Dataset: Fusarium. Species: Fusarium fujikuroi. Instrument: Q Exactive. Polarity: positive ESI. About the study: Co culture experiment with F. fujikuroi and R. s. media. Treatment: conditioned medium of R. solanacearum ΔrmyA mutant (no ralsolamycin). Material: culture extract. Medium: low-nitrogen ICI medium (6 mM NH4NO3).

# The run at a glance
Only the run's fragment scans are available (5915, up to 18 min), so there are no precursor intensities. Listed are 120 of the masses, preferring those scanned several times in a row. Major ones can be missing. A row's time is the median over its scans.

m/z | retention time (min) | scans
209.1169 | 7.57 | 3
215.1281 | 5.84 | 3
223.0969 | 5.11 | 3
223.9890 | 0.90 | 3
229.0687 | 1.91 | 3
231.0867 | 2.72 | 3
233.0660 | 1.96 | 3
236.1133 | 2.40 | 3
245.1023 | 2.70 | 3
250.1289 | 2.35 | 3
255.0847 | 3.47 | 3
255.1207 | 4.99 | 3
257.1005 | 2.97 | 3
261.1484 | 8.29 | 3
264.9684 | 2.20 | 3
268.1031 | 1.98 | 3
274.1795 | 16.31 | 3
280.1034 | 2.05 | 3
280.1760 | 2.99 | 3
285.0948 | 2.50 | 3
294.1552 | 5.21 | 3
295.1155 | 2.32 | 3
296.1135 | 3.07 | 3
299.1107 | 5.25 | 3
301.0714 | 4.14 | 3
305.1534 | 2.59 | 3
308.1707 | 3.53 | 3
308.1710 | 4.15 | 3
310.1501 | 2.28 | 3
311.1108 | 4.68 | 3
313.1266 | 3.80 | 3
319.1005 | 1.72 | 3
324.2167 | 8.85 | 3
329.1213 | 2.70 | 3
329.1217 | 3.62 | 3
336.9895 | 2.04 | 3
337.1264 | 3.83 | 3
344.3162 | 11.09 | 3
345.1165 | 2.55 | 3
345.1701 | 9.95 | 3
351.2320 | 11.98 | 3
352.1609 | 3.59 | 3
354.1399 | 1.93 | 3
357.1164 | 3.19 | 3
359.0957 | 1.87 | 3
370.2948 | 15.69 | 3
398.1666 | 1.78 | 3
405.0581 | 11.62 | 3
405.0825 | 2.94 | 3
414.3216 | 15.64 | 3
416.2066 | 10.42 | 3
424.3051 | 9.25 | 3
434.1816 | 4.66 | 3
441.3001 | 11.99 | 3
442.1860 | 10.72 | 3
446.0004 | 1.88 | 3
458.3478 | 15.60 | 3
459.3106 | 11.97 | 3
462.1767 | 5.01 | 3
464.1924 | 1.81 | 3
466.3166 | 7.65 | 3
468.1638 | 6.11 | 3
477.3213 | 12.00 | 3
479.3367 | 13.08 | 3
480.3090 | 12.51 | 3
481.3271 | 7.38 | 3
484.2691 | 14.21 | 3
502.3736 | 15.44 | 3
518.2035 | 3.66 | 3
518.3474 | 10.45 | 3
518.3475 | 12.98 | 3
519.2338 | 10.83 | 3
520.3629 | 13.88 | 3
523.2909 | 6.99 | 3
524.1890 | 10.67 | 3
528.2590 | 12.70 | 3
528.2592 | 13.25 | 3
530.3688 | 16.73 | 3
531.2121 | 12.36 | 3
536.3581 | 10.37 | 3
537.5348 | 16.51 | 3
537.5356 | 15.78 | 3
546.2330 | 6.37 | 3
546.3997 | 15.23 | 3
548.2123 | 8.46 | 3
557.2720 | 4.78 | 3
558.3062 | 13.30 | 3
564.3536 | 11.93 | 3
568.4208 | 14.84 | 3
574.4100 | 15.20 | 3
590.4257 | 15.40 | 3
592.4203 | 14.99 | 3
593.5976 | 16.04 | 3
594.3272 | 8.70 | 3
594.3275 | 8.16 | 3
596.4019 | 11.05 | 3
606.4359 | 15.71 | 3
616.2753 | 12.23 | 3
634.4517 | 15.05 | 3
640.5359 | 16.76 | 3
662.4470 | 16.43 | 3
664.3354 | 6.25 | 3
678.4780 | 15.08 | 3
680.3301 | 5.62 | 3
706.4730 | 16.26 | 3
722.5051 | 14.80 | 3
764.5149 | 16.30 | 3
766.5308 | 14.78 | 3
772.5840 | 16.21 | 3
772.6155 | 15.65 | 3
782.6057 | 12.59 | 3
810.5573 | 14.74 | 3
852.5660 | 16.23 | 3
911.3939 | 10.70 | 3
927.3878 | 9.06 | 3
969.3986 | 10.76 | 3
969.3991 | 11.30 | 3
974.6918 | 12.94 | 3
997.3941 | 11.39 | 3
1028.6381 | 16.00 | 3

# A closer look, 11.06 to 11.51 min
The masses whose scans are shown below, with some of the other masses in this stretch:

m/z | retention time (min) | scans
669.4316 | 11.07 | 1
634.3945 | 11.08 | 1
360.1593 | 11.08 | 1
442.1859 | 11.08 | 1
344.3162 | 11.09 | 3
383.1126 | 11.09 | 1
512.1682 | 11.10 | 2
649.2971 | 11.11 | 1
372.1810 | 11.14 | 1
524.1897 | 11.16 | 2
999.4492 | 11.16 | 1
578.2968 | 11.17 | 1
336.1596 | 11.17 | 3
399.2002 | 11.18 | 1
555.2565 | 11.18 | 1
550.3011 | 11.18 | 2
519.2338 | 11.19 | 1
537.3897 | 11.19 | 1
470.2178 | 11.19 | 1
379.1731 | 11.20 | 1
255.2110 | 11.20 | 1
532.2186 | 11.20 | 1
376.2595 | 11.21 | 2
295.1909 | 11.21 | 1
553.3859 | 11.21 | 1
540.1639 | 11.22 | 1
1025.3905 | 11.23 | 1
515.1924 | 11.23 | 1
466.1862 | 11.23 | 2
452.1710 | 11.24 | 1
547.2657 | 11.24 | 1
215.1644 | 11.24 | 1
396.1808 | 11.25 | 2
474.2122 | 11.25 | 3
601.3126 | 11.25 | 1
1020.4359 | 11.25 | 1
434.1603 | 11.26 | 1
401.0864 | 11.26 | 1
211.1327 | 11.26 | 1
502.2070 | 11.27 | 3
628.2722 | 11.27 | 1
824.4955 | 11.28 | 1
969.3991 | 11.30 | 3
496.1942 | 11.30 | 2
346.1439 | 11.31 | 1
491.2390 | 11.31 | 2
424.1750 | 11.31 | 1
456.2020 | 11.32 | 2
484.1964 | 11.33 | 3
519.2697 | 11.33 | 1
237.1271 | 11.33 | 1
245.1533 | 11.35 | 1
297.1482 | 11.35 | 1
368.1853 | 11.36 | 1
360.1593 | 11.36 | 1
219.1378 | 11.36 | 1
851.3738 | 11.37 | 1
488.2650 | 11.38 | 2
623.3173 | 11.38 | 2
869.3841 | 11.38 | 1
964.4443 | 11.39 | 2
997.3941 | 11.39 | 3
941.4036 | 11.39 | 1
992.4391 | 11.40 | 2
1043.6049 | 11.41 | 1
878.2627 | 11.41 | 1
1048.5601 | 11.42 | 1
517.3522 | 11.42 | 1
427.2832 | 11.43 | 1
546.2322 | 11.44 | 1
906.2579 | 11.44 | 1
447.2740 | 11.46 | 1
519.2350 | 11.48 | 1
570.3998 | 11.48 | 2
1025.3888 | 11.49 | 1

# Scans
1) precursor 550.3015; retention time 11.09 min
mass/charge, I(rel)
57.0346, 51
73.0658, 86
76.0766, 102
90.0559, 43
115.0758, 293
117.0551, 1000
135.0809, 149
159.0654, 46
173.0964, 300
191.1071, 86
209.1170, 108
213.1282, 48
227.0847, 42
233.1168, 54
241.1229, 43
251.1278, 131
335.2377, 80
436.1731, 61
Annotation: Tentative composition C29H44NO9+.
Fragment ions: 57.0346 C3H5O+; 73.0658 C4H9O+; 115.0758 C6H11O2+; 117.0551 C5H9O3+; 135.0809 C9H11O+; 159.0654 C7H11O4+; 173.0964 C12H13O+; 191.1071 C12H15O2+; 213.1282 C15H17O+; 241.1229 C16H17O2+; 251.1278 C14H19O4+; 335.2377 C24H31O+

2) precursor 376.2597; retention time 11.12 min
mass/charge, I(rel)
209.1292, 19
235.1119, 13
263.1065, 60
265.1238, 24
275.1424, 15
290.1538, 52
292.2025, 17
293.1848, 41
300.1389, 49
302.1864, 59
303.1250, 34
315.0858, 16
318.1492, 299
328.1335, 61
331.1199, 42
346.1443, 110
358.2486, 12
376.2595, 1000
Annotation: Tentative composition C21H34N3O3+.

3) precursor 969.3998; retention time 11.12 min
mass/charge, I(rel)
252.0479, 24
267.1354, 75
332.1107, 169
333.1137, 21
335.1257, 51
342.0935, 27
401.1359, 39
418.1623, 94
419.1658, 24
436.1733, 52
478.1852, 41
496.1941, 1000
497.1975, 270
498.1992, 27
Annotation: Tentative composition C50H62N2NaO16+.
Fragment ions: 332.1107 C15H19NNaO6+; 436.1733 C23H27NNaO6+; 478.1852 C25H29NNaO7+

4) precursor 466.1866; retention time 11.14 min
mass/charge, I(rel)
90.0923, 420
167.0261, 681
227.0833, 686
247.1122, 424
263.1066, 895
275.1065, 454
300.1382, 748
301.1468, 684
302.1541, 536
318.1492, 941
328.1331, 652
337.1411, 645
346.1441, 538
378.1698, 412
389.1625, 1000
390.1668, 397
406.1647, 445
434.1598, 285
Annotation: Tentative composition C26H28NO7+. This ion alone may not settle the call.
Fragment ions: 90.0923 C4H12NO+; 247.1122 C18H15O+; 263.1066 C18H15O2+; 275.1065 C19H15O2+; 300.1382 C21H18NO+; 301.1468 C21H19NO+•; 302.1541 C21H20NO+; 318.1492 C21H20NO2+; 328.1331 C22H18NO2+; 346.1441 C22H20NO3+; 378.1698 C23H24NO4+ (loss of C3H4O3); 389.1625 C21H25O7+ (loss of C5H3N); 406.1647 C24H24NO5+ (loss of C2H4O2); 434.1598 C25H24NO6+ (loss of CH4O)

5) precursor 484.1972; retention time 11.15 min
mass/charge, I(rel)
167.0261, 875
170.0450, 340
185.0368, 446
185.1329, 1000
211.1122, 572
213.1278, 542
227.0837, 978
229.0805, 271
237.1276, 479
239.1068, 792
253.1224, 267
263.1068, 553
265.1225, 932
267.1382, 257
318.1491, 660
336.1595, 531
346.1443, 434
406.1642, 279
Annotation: Ion C26H30NO8+, likely [M+H]+ of C26H29NO8; structure open.
Fragment ions: 170.0450 C7H8NO4+; 185.1329 C14H17+; 211.1122 C15H15O+; 213.1278 C15H17O+; 237.1276 C17H17O+; 239.1068 C16H15O2+; 253.1224 C17H17O2+; 263.1068 C18H15O2+; 265.1225 C18H17O2+; 267.1382 C18H19O2+; 318.1491 C21H20NO2+; 336.1595 C21H22NO3+; 346.1443 C22H20NO3+; 406.1642 C21H26O8+•

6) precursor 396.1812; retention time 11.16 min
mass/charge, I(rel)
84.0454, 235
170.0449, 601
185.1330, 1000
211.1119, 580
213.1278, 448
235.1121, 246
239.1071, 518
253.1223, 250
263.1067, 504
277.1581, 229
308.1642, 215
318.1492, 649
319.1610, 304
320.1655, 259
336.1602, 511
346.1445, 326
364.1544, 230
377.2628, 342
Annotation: Ion C23H26NO5+, likely [M+H]+ of C23H25NO5; structure open.
Fragment ions: 84.0454 C4H6NO+; 170.0449 C7H8NO4+; 185.1330 C14H17+; 211.1119 C15H15O+; 213.1278 C15H17O+; 235.1121 C17H15O+; 239.1071 C16H15O2+; 253.1223 C17H17O2+; 263.1067 C18H15O2+; 318.1492 C21H20NO2+ (loss of C2H6O3); 320.1655 C21H22NO2+ (loss of C2H4O3); 336.1602 C21H22NO3+ (loss of C2H4O2); 346.1445 C22H20NO3+; 364.1544 C22H22NO4+ (loss of CH4O)

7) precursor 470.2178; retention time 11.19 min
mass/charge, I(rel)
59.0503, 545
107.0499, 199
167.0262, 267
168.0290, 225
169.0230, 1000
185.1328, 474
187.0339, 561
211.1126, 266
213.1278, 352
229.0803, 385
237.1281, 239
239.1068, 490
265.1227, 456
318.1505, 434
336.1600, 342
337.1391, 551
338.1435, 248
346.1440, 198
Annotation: Tentative composition C26H32NO7+. This ion alone may not settle the call.
Fragment ions: 59.0503 C3H7O+; 107.0499 C7H7O+; 168.0290 C7H6NO4+; 185.1328 C14H17+; 211.1126 C15H15O+; 213.1278 C15H17O+; 237.1281 C17H17O+; 239.1068 C16H15O2+; 265.1227 C18H17O2+; 318.1505 C21H20NO2+; 336.1600 C21H22NO3+

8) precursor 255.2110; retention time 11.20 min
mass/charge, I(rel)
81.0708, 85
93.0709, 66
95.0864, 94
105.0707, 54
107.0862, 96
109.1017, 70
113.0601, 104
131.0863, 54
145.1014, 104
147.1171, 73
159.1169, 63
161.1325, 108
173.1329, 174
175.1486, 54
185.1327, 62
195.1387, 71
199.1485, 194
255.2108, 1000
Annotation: Ion formula C19H27+; adduct and structure open.
Fragment ions: 81.0708 C6H9+; 93.0709 C7H9+; 95.0864 C7H11+; 105.0707 C8H9+; 107.0862 C8H11+; 109.1017 C8H13+; 131.0863 C10H11+; 145.1014 C11H13+; 147.1171 C11H15+; 159.1169 C12H15+ (loss of C7H12); 161.1325 C12H17+ (loss of C7H10); 173.1329 C13H17+ (loss of C6H10); 175.1486 C13H19+ (loss of C6H8); 185.1327 C14H17+ (loss of C5H10); 199.1485 C15H19+ (loss of C4H8); 255.2108 precursor

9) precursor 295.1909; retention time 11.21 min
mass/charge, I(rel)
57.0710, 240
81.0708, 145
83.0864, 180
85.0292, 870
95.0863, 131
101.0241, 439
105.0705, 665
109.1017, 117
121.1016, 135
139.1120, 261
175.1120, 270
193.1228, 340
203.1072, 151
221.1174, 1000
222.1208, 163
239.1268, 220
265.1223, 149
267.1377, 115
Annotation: Ion C17H27O4+, likely [M+H]+ of C17H26O4; structure open.
Fragment ions: 57.0710 C4H9+; 81.0708 C6H9+; 83.0864 C6H11+; 85.0292 C4H5O2+; 95.0863 C7H11+; 101.0241 C4H5O3+; 105.0705 C8H9+; 109.1017 C8H13+; 121.1016 C9H13+; 139.1120 C9H15O+; 175.1120 C12H15O+; 193.1228 C12H17O2+; 221.1174 C13H17O3+ (loss of C4H10O)

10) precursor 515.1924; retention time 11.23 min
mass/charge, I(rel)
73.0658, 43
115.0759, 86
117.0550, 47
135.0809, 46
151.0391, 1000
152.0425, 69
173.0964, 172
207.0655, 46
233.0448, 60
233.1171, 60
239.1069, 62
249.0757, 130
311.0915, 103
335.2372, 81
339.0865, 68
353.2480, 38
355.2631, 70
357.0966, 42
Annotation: Ranked ion formulas (unconfirmed): C27H31O10+, score 0.18. Small ions: 115.0759 C6H11O2+.

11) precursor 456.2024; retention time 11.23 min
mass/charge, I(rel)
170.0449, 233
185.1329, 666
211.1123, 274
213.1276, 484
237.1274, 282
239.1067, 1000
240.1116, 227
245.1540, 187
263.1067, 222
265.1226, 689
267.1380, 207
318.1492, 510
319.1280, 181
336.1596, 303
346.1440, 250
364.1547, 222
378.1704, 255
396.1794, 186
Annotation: Ion C25H30NO7+, likely [M+H]+ of C25H29NO7; structure open.
Fragment ions: 170.0449 C7H8NO4+; 185.1329 C14H17+; 211.1123 C15H15O+; 213.1276 C15H17O+; 237.1274 C17H17O+; 239.1067 C16H15O2+; 245.1540 C16H21O2+; 263.1067 C18H15O2+; 265.1226 C18H17O2+; 267.1380 C18H19O2+; 318.1492 C21H20NO2+; 336.1596 C21H22NO3+; 346.1440 C22H20NO3+; 364.1547 C22H22NO4+ (loss of C3H8O3); 378.1704 C23H24NO4+ (loss of C2H6O3)

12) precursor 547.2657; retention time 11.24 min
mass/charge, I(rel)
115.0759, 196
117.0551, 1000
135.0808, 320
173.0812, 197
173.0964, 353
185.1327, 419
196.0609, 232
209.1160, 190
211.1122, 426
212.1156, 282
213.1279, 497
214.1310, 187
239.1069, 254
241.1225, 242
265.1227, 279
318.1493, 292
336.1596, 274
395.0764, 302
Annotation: Small ions: 135.0808 C9H11O+, 117.0551 C5H9O3+, 115.0759 C6H11O2+.

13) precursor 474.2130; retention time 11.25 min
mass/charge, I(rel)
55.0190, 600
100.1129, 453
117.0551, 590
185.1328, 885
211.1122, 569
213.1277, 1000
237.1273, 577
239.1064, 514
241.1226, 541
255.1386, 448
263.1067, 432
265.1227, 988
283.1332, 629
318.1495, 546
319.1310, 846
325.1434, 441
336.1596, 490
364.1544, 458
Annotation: Ion C25H32NO8+, likely [M+H]+ of C25H31NO8; structure open.
Fragment ions: 55.0190 C3H3O+; 100.1129 C6H14N+; 117.0551 C5H9O3+; 185.1328 C14H17+; 211.1122 C15H15O+; 213.1277 C15H17O+; 237.1273 C17H17O+; 241.1226 C16H17O2+; 255.1386 C17H19O2+; 263.1067 C18H15O2+; 265.1227 C18H17O2+; 283.1332 C18H19O3+; 325.1434 C20H21O4+; 336.1596 C21H22NO3+; 364.1544 C22H22NO4+

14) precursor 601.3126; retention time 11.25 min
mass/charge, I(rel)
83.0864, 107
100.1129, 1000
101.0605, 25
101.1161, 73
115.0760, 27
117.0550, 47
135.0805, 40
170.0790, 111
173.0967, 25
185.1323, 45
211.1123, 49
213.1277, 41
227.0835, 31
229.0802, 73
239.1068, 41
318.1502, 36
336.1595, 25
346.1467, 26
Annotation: Small ions: 100.1129 C6H14N+, 83.0864 C6H11+.

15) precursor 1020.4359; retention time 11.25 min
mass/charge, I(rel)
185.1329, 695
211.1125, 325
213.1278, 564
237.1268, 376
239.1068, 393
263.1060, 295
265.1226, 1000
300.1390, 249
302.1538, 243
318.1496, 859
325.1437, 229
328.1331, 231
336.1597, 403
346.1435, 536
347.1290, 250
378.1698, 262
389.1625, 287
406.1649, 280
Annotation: Not annotated.

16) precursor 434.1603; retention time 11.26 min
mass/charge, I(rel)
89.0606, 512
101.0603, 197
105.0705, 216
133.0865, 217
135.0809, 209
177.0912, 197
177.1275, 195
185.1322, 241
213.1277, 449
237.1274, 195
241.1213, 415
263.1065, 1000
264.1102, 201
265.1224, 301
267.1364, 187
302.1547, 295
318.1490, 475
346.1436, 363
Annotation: Tentative composition C25H24NO6+. This ion alone may not settle the call.
Fragment ions: 101.0603 C5H9O2+; 105.0705 C8H9+; 135.0809 C9H11O+; 177.0912 C11H13O2+; 177.1275 C12H17O+; 185.1322 C14H17+; 213.1277 C15H17O+; 237.1274 C17H17O+; 263.1065 C18H15O2+; 265.1224 C18H17O2+; 302.1547 C21H20NO+; 318.1490 C21H20NO2+; 346.1436 C22H20NO3+ (loss of C3H4O3)

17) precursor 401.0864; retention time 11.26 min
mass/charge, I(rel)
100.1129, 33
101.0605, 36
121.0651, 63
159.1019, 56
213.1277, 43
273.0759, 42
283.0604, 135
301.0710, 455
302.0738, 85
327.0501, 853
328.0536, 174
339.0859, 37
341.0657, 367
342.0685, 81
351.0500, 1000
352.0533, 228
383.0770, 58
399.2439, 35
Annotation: Ion C20H17O9+, likely [M+H]+ of C20H16O9; structure open.
Fragment ions: 121.0651 C8H9O+; 273.0759 C15H13O5+; 283.0604 C16H11O5+; 301.0710 C16H13O6+; 327.0501 C17H11O7+ (loss of C3H6O2); 341.0657 C18H13O7+ (loss of C2H4O2); 351.0500 C19H11O7+; 383.0770 C20H15O8+ (loss of H2O)

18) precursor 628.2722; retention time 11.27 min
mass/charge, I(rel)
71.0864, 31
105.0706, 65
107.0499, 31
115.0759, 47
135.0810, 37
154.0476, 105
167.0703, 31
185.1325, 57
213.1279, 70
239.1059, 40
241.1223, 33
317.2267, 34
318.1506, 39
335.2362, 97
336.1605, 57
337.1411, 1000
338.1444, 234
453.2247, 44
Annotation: Ranked ion formulas (unconfirmed): C26H47NO14P+, score 0.24. Small ions: 105.0706 C8H9+.

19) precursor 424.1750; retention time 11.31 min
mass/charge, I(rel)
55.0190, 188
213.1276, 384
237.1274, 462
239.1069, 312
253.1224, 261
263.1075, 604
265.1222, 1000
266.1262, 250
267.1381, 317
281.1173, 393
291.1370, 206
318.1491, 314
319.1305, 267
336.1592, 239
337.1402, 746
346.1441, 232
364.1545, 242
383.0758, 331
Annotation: Tentative composition C24H26NO6+. This ion alone may not settle the call.
Fragment ions: 55.0190 C3H3O+; 213.1276 C15H17O+; 237.1274 C17H17O+; 239.1069 C16H15O2+; 253.1224 C17H17O2+; 263.1075 C18H15O2+; 265.1222 C18H17O2+; 267.1381 C18H19O2+; 281.1173 C18H17O3+; 318.1491 C21H20NO2+; 336.1592 C21H22NO3+ (loss of C3H4O3); 346.1441 C22H20NO3+ (loss of C2H6O3); 364.1545 C22H22NO4+ (loss of C2H4O2)

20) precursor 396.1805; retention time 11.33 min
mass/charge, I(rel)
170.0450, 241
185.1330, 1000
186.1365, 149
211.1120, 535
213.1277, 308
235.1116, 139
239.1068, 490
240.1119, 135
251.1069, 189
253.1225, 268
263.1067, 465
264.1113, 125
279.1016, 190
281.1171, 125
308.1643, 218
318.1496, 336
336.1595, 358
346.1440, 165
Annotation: Ion C23H26NO5+, likely [M+H]+ of C23H25NO5; structure open.
Fragment ions: 170.0450 C7H8NO4+; 185.1330 C14H17+; 211.1120 C15H15O+; 213.1277 C15H17O+; 239.1068 C16H15O2+; 251.1069 C17H15O2+; 253.1225 C17H17O2+; 263.1067 C18H15O2+; 279.1016 C18H15O3+; 281.1171 C18H17O3+; 308.1643 C20H22NO2+ (loss of C3H4O3); 318.1496 C21H20NO2+ (loss of C2H6O3); 336.1595 C21H22NO3+ (loss of C2H4O2); 346.1440 C22H20NO3+

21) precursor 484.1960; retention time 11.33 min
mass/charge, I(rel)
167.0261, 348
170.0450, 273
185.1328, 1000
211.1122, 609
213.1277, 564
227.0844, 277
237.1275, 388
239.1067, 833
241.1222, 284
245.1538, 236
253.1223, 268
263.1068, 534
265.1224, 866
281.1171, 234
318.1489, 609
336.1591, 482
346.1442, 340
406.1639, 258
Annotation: Ion formula C26H30NO8+; adduct and structure open.
Fragment ions: 170.0450 C7H8NO4+; 185.1328 C14H17+; 211.1122 C15H15O+; 213.1277 C15H17O+; 237.1275 C17H17O+; 239.1067 C16H15O2+; 241.1222 C16H17O2+; 245.1538 C16H21O2+; 253.1223 C17H17O2+; 263.1068 C18H15O2+; 265.1224 C18H17O2+; 281.1171 C18H17O3+; 318.1489 C21H20NO2+; 336.1591 C18H24O6+•; 346.1442 C22H20NO3+; 406.1639 C21H26O8+•

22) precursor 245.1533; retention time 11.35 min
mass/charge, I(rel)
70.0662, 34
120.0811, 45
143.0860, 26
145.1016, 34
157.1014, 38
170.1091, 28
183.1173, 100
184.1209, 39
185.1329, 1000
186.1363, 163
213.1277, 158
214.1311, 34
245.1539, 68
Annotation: Ion formula C16H21O2+; adduct and structure open.
Fragment ions: 183.1173 C14H15+ (loss of C2H6O2); 185.1329 C14H17+ (loss of C2H4O2); 213.1277 C15H17O+ (loss of CH4O); 245.1539 precursor

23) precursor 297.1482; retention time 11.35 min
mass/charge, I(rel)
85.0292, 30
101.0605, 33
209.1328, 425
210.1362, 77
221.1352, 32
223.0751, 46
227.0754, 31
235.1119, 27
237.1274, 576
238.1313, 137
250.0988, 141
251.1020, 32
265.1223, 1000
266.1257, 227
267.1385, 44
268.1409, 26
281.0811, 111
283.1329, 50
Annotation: Ion formula C19H21O3+; adduct and structure open.
Fragment ions: 209.1328 C16H17+ (loss of C3H4O3); 237.1274 C17H17O+ (loss of C2H4O2); 250.0988 C17H14O2+•; 265.1223 C18H17O2+ (loss of CH4O); 267.1385 C18H19O2+ (loss of CH2O); 283.1329 C18H19O3+ (loss of CH2)

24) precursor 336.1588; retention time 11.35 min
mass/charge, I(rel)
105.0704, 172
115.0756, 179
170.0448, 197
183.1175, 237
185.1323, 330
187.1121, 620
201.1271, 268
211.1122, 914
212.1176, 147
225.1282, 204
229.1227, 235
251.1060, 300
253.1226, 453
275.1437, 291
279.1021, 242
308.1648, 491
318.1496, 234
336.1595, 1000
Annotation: Ion formula C21H22NO3+; adduct and structure open.
Fragment ions: 105.0704 C8H9+; 115.0756 C6H11O2+; 183.1175 C14H15+; 185.1323 C14H17+; 187.1121 C13H15O+; 211.1122 C15H15O+; 225.1282 C16H17O+; 229.1227 C15H17O2+; 253.1226 C17H17O2+ (loss of C4H5NO); 275.1437 C20H19O+ (loss of CH3NO2); 279.1021 C18H15O3+ (loss of C3H7N); 308.1648 C20H22NO2+ (loss of CO); 318.1496 C21H20NO2+ (loss of H2O); 336.1595 precursor

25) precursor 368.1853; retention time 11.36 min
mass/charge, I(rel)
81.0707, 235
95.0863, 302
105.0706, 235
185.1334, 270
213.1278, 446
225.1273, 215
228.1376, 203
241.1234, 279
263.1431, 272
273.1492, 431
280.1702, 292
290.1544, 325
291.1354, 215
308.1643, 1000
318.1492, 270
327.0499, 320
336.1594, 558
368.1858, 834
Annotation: Ion formula C22H26NO4+; adduct and structure open.
Fragment ions: 81.0707 C6H9+; 95.0863 C7H11+; 105.0706 C8H9+; 185.1334 C14H17+; 213.1278 C15H17O+; 225.1273 C16H17O+; 241.1234 C16H17O2+; 263.1431 C19H19O+; 273.1492 C17H21O3+ (loss of C5H5NO); 280.1702 C19H22NO+ (loss of C3H4O3); 290.1544 C20H20NO+ (loss of C2H6O3); 308.1643 C20H22NO2+ (loss of C2H4O2); 318.1492 C21H20NO2+; 336.1594 C21H22NO3+ (loss of CH4O); 368.1858 precursor

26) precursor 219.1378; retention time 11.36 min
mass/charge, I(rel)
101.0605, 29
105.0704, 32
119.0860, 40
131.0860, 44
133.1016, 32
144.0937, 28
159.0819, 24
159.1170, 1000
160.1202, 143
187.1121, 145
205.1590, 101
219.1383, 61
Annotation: Ion formula C14H19O2+; adduct and structure open.
Fragment ions: 119.0860 C9H11+; 131.0860 C10H11+ (loss of C4H8O2); 159.1170 C12H15+ (loss of C2H4O2); 187.1121 C13H15O+ (loss of CH4O); 219.1383 precursor

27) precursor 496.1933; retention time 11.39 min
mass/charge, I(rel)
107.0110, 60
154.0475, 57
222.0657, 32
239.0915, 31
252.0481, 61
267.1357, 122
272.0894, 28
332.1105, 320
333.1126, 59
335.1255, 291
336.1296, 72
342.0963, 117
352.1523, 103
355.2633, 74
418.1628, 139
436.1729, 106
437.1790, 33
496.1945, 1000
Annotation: Ion C25H31NNaO8+, likely [M+Na]+ of C25H31NO8; structure open.
Fragment ions: 107.0110 C4H4NaO2+; 154.0475 C5H9NNaO3+; 239.0915 C12H15O5+; 252.0481 C9H11NNaO6+; 267.1357 C16H20NaO2+; 272.0894 C13H15NNaO4+; 332.1105 C15H19NNaO6+; 335.1255 C19H20NaO4+; 342.0963 C16H17NNaO6+; 352.1523 C19H23NNaO4+; 418.1628 C23H25NNaO5+ (loss of C2H6O3); 436.1729 C23H27NNaO6+ (loss of C2H4O2); 496.1945 precursor

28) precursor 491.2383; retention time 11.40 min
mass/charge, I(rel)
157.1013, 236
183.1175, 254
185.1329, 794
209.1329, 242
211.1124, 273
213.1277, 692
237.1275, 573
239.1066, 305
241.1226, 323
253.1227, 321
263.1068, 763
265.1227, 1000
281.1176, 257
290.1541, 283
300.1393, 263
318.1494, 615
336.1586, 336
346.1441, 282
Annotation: Ion C25H35N2O8+, likely [M+NH4]+ of C25H31NO8; structure open.
Possible structures for C25H31NO8 [M+NH4]+ (probability): 0.12 CC=C(C=C(C)C=C(C)C=CC=C(C)C(=O)C12OC1C(O)(CCOC(C)=O)NC2=O)C(=O)OC (in silico); 0.88 none of these
Fragment ions: 157.1013 C12H13+; 183.1175 C14H15+; 185.1329 C14H17+; 209.1329 C16H17+; 211.1124 C15H15O+; 213.1277 C15H17O+; 237.1275 C17H17O+; 239.1066 C16H15O2+; 241.1226 C16H17O2+; 253.1227 C17H17O2+; 263.1068 C18H15O2+; 265.1227 C18H17O2+; 281.1176 C18H17O3+; 336.1586 C18H24O6+•; 346.1441 C22H20NO3+

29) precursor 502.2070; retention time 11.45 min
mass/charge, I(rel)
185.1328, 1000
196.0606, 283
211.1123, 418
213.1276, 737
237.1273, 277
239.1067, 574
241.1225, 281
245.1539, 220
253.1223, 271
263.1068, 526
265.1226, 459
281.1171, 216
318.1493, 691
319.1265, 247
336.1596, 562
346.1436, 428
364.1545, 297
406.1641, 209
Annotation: Ion C26H32NO9+, likely [M+H]+ of C26H31NO9; structure open.
Fragment ions: 185.1328 C14H17+; 196.0606 C9H10NO4+; 211.1123 C15H15O+; 213.1276 C15H17O+; 237.1273 C17H17O+; 239.1067 C16H15O2+; 241.1225 C16H17O2+; 245.1539 C16H21O2+; 253.1223 C17H17O2+; 263.1068 C18H15O2+; 265.1226 C18H17O2+; 281.1171 C18H17O3+; 318.1493 C21H20NO2+; 319.1265 C13H21NO8+•; 336.1596 C21H22NO3+; 346.1436 C19H22O6+•; 364.1545 C22H22NO4+; 406.1641 C21H26O8+•

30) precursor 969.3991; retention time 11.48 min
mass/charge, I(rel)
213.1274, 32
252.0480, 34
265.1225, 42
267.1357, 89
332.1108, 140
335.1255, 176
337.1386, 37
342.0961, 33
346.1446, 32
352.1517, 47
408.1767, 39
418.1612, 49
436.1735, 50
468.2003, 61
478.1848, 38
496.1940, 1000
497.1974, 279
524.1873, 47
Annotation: Tentative composition C50H62N2NaO16+.
Fragment ions: 265.1225 C18H17O2+; 332.1108 C15H19NNaO6+; 352.1517 C19H23NNaO4+; 418.1612 C32H20N+; 436.1735 C23H27NNaO6+; 468.2003 C24H31NNaO7+

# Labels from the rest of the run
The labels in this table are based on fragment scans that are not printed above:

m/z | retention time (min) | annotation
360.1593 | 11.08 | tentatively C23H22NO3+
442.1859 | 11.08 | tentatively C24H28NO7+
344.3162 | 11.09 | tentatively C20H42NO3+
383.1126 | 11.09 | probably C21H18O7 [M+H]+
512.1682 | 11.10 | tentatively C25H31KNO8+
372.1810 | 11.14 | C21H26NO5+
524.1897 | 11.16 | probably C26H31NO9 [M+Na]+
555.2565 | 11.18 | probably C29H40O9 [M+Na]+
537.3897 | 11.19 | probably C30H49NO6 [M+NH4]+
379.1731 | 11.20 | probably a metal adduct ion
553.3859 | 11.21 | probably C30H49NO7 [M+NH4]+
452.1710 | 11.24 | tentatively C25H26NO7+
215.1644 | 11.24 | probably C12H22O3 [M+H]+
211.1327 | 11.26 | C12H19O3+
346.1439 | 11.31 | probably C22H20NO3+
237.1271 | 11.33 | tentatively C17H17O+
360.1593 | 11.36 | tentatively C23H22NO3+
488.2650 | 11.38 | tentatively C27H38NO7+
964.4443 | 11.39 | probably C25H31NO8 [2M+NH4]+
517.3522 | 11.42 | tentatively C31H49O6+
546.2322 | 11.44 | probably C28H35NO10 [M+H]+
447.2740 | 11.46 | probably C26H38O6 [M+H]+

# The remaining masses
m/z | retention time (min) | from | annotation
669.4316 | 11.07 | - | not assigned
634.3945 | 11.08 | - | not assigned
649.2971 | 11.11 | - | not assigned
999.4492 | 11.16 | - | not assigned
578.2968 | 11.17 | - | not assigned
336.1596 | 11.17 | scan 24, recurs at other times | C21H22NO3+ (perhaps background, or a peak's tail)
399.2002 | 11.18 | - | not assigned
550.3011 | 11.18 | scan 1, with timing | probably [M+NH4]+ of the molecule that gives 555.2565 (C29H40O9)
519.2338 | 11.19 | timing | probably [M+NH4]+ of the molecule that gives 524.1897 (C26H31NO9)
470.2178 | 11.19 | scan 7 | tentatively C26H32NO7+
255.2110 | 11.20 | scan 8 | C19H27+
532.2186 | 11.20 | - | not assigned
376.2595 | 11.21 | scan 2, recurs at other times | tentatively C21H34N3O3+ (perhaps background, or a peak's tail)
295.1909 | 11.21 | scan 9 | probably C17H26O4 [M+H]+
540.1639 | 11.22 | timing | probably [M+K]+ of the molecule that gives 524.1897 (C26H31NO9)
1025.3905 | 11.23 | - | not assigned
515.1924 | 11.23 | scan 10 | not assigned
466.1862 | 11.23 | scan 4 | tentatively C26H28NO7+
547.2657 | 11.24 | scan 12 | not assigned
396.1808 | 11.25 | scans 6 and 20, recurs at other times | probably C23H25NO5 [M+H]+ (perhaps background, or a peak's tail)
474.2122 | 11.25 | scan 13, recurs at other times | probably C25H31NO8 [M+H]+ (perhaps background, or a peak's tail)
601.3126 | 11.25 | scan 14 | not assigned
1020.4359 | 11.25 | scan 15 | not assigned
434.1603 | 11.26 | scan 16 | tentatively C25H24NO6+
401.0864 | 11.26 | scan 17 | probably C20H16O9 [M+H]+
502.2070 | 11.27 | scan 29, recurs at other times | probably C26H31NO9 [M+H]+ (perhaps background, or a peak's tail)
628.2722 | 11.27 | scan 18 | not assigned
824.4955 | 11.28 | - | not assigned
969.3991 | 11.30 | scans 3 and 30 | tentatively C50H62N2NaO16+
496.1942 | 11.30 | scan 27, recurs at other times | probably C25H31NO8 [M+Na]+ (perhaps background, or a peak's tail)
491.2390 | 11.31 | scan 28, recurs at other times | probably C25H31NO8 [M+NH4]+ (perhaps background, or a peak's tail)
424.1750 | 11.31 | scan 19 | tentatively C24H26NO6+
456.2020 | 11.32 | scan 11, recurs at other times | probably C25H29NO7 [M+H]+ (perhaps background, or a peak's tail)
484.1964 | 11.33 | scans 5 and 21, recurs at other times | probably C26H29NO8 [M+H]+ (perhaps background, or a peak's tail)
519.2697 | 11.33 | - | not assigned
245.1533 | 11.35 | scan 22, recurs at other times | C16H21O2+ (perhaps background, or a peak's tail)
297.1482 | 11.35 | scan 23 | C19H21O3+
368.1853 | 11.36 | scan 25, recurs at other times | C22H26NO4+ (perhaps background, or a peak's tail)
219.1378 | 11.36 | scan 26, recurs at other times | C14H19O2+ (perhaps background, or a peak's tail)
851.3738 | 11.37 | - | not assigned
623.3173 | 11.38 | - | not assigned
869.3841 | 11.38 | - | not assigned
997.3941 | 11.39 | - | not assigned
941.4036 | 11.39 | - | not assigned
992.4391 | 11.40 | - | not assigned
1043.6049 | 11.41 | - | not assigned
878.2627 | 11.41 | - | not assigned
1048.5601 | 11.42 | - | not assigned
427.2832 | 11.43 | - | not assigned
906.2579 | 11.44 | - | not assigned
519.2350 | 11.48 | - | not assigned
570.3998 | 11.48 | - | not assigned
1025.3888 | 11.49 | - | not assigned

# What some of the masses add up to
- At 11.16 min, 3 masses probably come from one molecule, C26H31NO9: 524.1897 [M+Na]+, 519.2338 [M+NH4]+ and 540.1639 [M+K]+.
- At 11.18 min, 2 masses probably come from one molecule, C29H40O9: 555.2565 [M+Na]+ and 550.3011 [M+NH4]+.